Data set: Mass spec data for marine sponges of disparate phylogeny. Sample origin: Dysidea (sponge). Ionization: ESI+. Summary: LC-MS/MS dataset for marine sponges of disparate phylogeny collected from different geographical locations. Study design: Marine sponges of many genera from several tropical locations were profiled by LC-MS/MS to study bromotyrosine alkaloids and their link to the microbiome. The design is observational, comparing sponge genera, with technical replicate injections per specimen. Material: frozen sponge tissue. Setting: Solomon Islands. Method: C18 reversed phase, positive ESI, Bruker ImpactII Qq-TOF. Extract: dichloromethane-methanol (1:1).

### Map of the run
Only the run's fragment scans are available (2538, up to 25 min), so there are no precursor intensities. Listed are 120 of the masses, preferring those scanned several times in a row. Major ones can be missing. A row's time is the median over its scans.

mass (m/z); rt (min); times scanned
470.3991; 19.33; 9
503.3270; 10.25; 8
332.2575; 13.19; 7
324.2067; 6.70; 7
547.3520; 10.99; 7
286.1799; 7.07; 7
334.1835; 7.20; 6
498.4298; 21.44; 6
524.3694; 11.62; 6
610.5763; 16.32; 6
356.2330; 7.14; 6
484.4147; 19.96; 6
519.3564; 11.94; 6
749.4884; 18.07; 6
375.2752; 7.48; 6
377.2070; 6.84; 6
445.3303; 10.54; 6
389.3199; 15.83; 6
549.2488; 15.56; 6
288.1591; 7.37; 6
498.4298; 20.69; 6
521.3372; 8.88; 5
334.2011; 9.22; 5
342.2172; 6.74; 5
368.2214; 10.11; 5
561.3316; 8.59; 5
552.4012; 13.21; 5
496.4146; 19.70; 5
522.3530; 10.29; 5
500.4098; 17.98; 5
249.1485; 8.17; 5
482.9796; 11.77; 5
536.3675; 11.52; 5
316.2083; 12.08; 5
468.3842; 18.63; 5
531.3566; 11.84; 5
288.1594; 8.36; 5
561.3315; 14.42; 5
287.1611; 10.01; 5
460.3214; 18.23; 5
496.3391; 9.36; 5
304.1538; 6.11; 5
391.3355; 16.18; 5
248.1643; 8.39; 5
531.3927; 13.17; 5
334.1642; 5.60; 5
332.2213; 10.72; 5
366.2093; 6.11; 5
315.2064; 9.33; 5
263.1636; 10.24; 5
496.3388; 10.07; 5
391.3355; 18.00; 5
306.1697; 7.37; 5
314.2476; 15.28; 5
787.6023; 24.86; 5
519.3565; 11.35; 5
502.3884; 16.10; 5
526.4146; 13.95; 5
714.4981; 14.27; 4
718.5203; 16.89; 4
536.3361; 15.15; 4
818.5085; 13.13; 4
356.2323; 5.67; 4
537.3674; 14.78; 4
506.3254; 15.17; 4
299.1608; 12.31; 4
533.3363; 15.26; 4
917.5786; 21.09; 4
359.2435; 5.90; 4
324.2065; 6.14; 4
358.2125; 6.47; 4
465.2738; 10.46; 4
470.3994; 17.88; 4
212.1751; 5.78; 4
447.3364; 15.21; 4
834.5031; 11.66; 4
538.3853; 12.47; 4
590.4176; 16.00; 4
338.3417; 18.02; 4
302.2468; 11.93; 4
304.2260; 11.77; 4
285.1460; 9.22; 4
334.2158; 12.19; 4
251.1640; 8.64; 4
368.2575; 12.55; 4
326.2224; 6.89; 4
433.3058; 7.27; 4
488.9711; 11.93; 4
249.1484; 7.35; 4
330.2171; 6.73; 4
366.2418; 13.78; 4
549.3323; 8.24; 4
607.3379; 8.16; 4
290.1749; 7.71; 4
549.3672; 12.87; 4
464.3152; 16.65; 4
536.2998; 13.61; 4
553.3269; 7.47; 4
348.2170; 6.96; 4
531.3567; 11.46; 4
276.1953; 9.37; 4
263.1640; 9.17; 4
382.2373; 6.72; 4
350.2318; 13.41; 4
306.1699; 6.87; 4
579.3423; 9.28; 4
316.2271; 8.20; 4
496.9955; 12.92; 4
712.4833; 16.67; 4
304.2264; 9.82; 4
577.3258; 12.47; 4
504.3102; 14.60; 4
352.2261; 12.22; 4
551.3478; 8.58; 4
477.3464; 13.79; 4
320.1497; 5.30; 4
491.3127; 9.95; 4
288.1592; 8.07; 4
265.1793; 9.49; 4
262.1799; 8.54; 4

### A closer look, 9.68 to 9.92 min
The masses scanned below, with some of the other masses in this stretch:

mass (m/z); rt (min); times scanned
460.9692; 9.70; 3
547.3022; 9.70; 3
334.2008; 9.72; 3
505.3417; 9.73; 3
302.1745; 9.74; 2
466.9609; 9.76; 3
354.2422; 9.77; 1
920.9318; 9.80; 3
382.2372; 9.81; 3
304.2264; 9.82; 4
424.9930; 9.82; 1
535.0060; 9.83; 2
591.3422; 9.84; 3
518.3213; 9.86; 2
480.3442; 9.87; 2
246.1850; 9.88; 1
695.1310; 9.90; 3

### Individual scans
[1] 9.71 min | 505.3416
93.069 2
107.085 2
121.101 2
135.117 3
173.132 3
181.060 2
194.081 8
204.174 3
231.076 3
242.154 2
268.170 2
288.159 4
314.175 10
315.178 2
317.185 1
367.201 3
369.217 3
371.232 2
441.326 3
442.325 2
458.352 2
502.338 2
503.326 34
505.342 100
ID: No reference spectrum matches. Ranked ion formulas (unconfirmed): C32H45N2O3+ 0.52. If right, neutral C32H44N2O3, [M+H]+. If C32H45N2O3+: assigned product ions: 441.326 C31H41N2+, 371.232 C22H31N2O3+, 369.217 C22H29N2O3+, 367.201 C22H27N2O3+, 317.185 C18H25N2O3+, 314.175 C19H24NO3+, 288.159 C17H22NO3+, 268.170 C18H22NO+, 242.154 C16H20NO+, 231.076 C12H11N2O3+, 204.174 C14H22N+, 194.081 C10H12NO3+, 181.060 C8H9N2O3+, 173.132 C13H17+, 107.085 C8H11+, 93.069 C7H9+.

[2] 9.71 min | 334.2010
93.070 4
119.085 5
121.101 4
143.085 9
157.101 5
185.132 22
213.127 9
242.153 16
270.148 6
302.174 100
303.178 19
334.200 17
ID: Ion C19H28NO4+, likely [M+H]+ of C19H27NO4; structure open. Confidence 0.96.
Peaks:
334.200 C19H28NO4+ (precursor)
302.174 C18H24NO3+ (CH4O lost)
270.148 C17H20NO2+
242.153 C16H20NO+ (C3H8O3 lost)
213.127 C15H17O+
185.132 C14H17+
157.101 C12H13+
143.085 C11H11+
119.085 C9H11+
93.070 C7H9+

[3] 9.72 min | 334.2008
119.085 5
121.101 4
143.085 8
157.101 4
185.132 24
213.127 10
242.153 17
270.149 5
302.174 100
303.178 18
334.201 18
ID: Ion C19H28NO4+, likely [M+H]+ of C19H27NO4; structure open. Confidence 0.96.
Peaks:
334.201 C19H28NO4+ (precursor)
302.174 C18H24NO3+ (CH4O lost)
270.149 C17H20NO2+
242.153 C16H20NO+ (C3H8O3 lost)
213.127 C15H17O+
185.132 C14H17+
157.101 C12H13+
143.085 C11H11+
119.085 C9H11+

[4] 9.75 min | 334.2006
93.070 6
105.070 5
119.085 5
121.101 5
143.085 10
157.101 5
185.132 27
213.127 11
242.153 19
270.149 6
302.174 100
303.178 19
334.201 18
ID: Ion C19H28NO4+, likely [M+H]+ of C19H27NO4; structure open. Confidence 0.96.
Peaks:
334.201 C19H28NO4+ (precursor)
302.174 C18H24NO3+ (CH4O lost)
270.149 C17H20NO2+
242.153 C16H20NO+ (C3H8O3 lost)
213.127 C15H17O+
185.132 C14H17+
157.101 C12H13+
143.085 C11H11+
119.085 C9H11+
105.070 C8H9+
93.070 C7H9+

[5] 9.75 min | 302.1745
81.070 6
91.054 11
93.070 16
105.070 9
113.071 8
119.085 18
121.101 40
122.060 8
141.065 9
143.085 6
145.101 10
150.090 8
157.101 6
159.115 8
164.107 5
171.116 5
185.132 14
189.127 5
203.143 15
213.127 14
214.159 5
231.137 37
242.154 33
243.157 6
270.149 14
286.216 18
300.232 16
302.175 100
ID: Ion formula probably C18H24NO3+. Confidence 0.79.
Peaks:
302.175 C18H24NO3+ (precursor)
270.149 C17H20NO2+ (CH4O lost)
242.154 C16H20NO+ (C2H4O2 lost)
231.137 C15H19O2+ (C3H5NO lost)
214.159 C15H20N+ (C3H4O3 lost)
213.127 C15H17O+ (C3H7NO2 lost)
203.143 C14H19O+ (C4H5NO2 lost)
189.127 C13H17O+
185.132 C14H17+
171.116 C13H15+
164.107 C10H14NO+
157.101 C12H13+
150.090 C9H12NO+
145.101 C11H13+
143.085 C11H11+
122.060 C7H8NO+
119.085 C9H11+
105.070 C8H9+
93.070 C7H9+
91.054 C7H7+
81.070 C6H9+

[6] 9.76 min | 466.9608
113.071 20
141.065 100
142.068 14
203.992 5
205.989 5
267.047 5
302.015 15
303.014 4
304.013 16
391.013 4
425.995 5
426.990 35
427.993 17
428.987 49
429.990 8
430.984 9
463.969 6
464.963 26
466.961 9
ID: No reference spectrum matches. Formula: undetermined. Small ions: 141.065 C6H9N2O2+, 113.071 C5H9N2O+.

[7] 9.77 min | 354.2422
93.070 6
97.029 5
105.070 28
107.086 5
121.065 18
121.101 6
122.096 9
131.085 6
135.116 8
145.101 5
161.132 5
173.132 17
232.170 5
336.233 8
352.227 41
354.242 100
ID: Composition C23H32NO2+; not identified further. Confidence 1.00. Class: Prenol lipids.
Peaks:
354.242 C23H32NO2+ (precursor)
336.233 C23H30NO+ (H2O lost)
232.170 C15H22NO+
173.132 C13H17+
161.132 C12H17+
145.101 C11H13+
131.085 C10H11+
122.096 C8H12N+
121.065 C8H9O+
107.086 C8H11+
105.070 C8H9+
97.029 C5H5O2+
93.070 C7H9+

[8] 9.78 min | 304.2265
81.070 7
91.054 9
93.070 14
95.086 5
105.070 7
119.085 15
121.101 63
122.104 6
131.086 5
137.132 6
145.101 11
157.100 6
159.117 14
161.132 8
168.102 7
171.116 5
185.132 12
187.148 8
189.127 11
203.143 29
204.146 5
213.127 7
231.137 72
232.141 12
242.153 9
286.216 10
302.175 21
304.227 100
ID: Composition C19H30NO2+; not identified further. Confidence 0.99.
Peaks:
304.227 C19H30NO2+ (precursor)
286.216 C19H28NO+ (H2O lost)
242.153 C16H20NO+
231.137 C15H19O2+ (C4H11N lost)
203.143 C14H19O+
189.127 C13H17O+
187.148 C14H19+
185.132 C14H17+
171.116 C13H15+
168.102 C9H14NO2+
161.132 C12H17+
159.117 C12H15+
157.100 C12H13+
145.101 C11H13+
137.132 C10H17+
131.086 C10H11+
119.085 C9H11+
105.070 C8H9+
95.086 C7H11+
93.070 C7H9+
91.054 C7H7+
81.070 C6H9+

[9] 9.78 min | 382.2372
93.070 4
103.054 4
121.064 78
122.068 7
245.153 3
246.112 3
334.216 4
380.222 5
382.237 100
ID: Composition C24H32NO3+; not identified further. Confidence 0.92.
Peaks:
382.237 C24H32NO3+ (precursor)
334.216 C23H28NO+ (CH4O2 lost)
246.112 C14H16NO3+
245.153 C16H21O2+
121.064 C8H9O+
103.054 C8H7+
93.070 C7H9+

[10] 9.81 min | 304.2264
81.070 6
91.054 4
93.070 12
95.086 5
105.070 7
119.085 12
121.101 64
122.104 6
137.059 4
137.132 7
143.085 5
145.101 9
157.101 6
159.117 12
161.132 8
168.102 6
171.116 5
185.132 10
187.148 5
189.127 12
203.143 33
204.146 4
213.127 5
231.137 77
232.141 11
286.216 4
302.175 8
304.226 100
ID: Composition C19H30NO2+; not identified further. Confidence 0.99.
Peaks:
304.226 C19H30NO2+ (precursor)
286.216 C19H28NO+ (H2O lost)
231.137 C15H19O2+ (C4H11N lost)
203.143 C14H19O+
189.127 C13H17O+
187.148 C14H19+
185.132 C14H17+
171.116 C13H15+
168.102 C9H14NO2+
161.132 C12H17+
159.117 C12H15+
157.101 C12H13+
145.101 C11H13+
143.085 C11H11+
137.132 C10H17+
137.059 C8H9O2+
119.085 C9H11+
105.070 C8H9+
95.086 C7H11+
93.070 C7H9+
91.054 C7H7+
81.070 C6H9+

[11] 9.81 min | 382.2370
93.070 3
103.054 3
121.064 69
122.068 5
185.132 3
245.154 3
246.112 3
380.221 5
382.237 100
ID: Composition C24H32NO3+; not identified further. Confidence 0.92.
Peaks:
382.237 C24H32NO3+ (precursor)
246.112 C14H16NO3+
245.154 C16H21O2+
185.132 C14H17+
121.064 C8H9O+
103.054 C8H7+
93.070 C7H9+

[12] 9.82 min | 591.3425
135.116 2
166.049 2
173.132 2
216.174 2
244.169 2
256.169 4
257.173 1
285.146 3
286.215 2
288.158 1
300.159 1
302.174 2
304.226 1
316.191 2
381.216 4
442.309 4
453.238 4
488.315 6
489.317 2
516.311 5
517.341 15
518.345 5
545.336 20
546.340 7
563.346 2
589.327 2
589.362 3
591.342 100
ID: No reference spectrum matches. Formula: undetermined. Losses from the precursor: CO to 563.346, CH2O2 to 545.336, C2H2O3 to 517.341, C2H5NO2 to 516.311. Small ions: 173.132 C13H17+.

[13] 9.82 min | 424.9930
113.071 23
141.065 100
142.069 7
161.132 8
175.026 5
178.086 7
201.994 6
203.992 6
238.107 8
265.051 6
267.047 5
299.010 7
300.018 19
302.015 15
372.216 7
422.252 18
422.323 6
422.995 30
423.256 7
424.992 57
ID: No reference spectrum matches. Formula: undetermined. Small ions: 161.132 C12H17+, 141.065 C6H9N2O2+, 113.071 C5H9N2O+.

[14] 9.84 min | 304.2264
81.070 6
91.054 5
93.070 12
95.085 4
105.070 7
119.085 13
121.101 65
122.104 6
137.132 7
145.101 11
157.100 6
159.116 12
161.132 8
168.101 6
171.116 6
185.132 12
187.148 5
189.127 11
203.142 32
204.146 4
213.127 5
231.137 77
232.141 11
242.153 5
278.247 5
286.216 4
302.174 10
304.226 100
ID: Composition C19H30NO2+; not identified further. Confidence 0.99.
Peaks:
304.226 C19H30NO2+ (precursor)
286.216 C19H28NO+ (H2O lost)
242.153 C16H20NO+
231.137 C15H19O2+ (C4H11N lost)
203.142 C14H19O+
189.127 C13H17O+
187.148 C14H19+
185.132 C14H17+
171.116 C13H15+
168.101 C9H14NO2+
161.132 C12H17+
159.116 C12H15+
157.100 C12H13+
145.101 C11H13+
137.132 C10H17+
119.085 C9H11+
105.070 C8H9+
95.085 C7H11+
93.070 C7H9+
91.054 C7H7+
81.070 C6H9+

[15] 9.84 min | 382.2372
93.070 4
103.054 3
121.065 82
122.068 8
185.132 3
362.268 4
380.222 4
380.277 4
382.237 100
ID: Composition C24H32NO3+; not identified further. Confidence 0.92.
Peaks:
382.237 C24H32NO3+ (precursor)
185.132 C14H17+
121.065 C8H9O+
103.054 C8H7+
93.070 C7H9+

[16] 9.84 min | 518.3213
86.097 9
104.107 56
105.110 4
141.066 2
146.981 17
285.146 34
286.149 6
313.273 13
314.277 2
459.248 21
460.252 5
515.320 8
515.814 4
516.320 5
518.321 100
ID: Level 3: C24H50NO7P | [M+Na]+ | LPC 16:0 or isomer.
Peaks:
518.321 C24H50NNaO7P+ (precursor)
459.248 C21H41NaO7P+ (C3H9N lost)
313.273 C19H37O3+
146.981 C2H5NaO4P+
104.107 C5H14NO+
86.097 C5H12N+

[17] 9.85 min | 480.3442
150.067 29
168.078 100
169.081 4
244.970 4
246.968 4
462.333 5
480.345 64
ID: Composition C24H51NO6P+; not identified further. Confidence 0.99. Class: Glycerophospholipids.
Peaks:
480.345 C24H51NO6P+ (precursor)
462.333 C24H49NO5P+ (H2O lost)
168.078 C5H15NO3P+
Ranked candidates for C24H50NO6P [M+H]+:
CCCCCCCCCCCCCCCC(=O)OCC(O)COP(=O)([O-])CC[N+](C)(C)C, p=0.12
CCCCCCCCCCCCCCCC(=O)OCC(O)COP([O-])OCC[N+](C)(C)C, p=0.07
not listed, p=0.81

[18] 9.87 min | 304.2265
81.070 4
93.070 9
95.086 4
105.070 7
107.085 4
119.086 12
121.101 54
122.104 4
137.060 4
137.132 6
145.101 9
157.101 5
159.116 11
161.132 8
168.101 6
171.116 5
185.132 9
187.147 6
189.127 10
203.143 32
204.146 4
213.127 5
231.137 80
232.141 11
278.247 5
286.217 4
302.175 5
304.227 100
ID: Composition C19H30NO2+; not identified further. Confidence 0.99.
Peaks:
304.227 C19H30NO2+ (precursor)
286.217 C19H28NO+ (H2O lost)
231.137 C15H19O2+ (C4H11N lost)
203.143 C14H19O+
189.127 C13H17O+
187.147 C14H19+
185.132 C14H17+
171.116 C13H15+
168.101 C9H14NO2+
161.132 C12H17+
159.116 C12H15+
157.101 C12H13+
145.101 C11H13+
137.132 C10H17+
137.060 C8H9O2+
119.086 C9H11+
107.085 C8H11+
105.070 C8H9+
95.086 C7H11+
93.070 C7H9+
81.070 C6H9+

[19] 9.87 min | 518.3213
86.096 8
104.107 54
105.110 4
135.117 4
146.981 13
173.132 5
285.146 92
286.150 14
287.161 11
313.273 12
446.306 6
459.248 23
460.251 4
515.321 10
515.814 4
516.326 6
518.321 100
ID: A weak lead: LPC 16:0, C24H50NO7P, [M+Na]+. Confidence 0.67.
Peaks:
518.321 C24H50NNaO7P+ (precursor)
459.248 C21H41NaO7P+ (C3H9N lost)
313.273 C19H37O3+
287.161 C11H28O6P+
285.146 C11H26O6P+
173.132 C13H17+
146.981 C2H5NaO4P+
104.107 C5H14NO+
86.096 C5H12N+

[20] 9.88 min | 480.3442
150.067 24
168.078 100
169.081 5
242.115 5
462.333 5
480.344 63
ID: Composition C24H51NO6P+; not identified further. Confidence 0.99. Class: Glycerophospholipids.
Peaks:
480.344 C24H51NO6P+ (precursor)
462.333 C24H49NO5P+ (H2O lost)
242.115 C8H21NO5P+
168.078 C5H15NO3P+
Ranked candidates for C24H50NO6P [M+H]+:
CCCCCCCCCCCCCCCC(=O)OCC(O)COP(=O)([O-])CC[N+](C)(C)C, p=0.12
CCCCCCCCCCCCCCCC(=O)OCC(O)COP([O-])OCC[N+](C)(C)C, p=0.07
not listed, p=0.81

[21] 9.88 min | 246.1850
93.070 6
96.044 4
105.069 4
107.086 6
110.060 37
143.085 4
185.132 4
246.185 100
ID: Composition C16H24NO+; not identified further. Confidence 0.98.
Peaks:
246.185 C16H24NO+ (precursor)
185.132 C14H17+ (C2H7NO lost)
143.085 C11H11+
110.060 C6H8NO+
107.086 C8H11+
105.069 C8H9+
96.044 C5H6NO+
93.070 C7H9+

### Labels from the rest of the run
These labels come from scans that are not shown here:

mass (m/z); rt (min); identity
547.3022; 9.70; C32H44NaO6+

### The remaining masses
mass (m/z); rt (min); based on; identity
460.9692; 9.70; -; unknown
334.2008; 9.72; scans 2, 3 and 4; probably C19H27NO4 [M+H]+
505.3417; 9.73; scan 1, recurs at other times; unknown (perhaps background, or a peak's tail)
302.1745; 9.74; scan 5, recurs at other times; tentatively C18H24NO3+ (perhaps background, or a peak's tail)
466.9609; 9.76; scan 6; unknown
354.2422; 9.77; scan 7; C23H32NO2+
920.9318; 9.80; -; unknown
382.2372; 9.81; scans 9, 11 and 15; C24H32NO3+
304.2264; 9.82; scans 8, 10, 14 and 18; C19H30NO2+
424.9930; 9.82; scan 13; unknown
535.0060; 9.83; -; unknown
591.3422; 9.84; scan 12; unknown
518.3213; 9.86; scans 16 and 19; tentatively LPC 16:0 or an isomer, C24H50NO7P [M+Na]+
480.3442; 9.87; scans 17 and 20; C24H51NO6P+
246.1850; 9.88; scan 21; C16H24NO+
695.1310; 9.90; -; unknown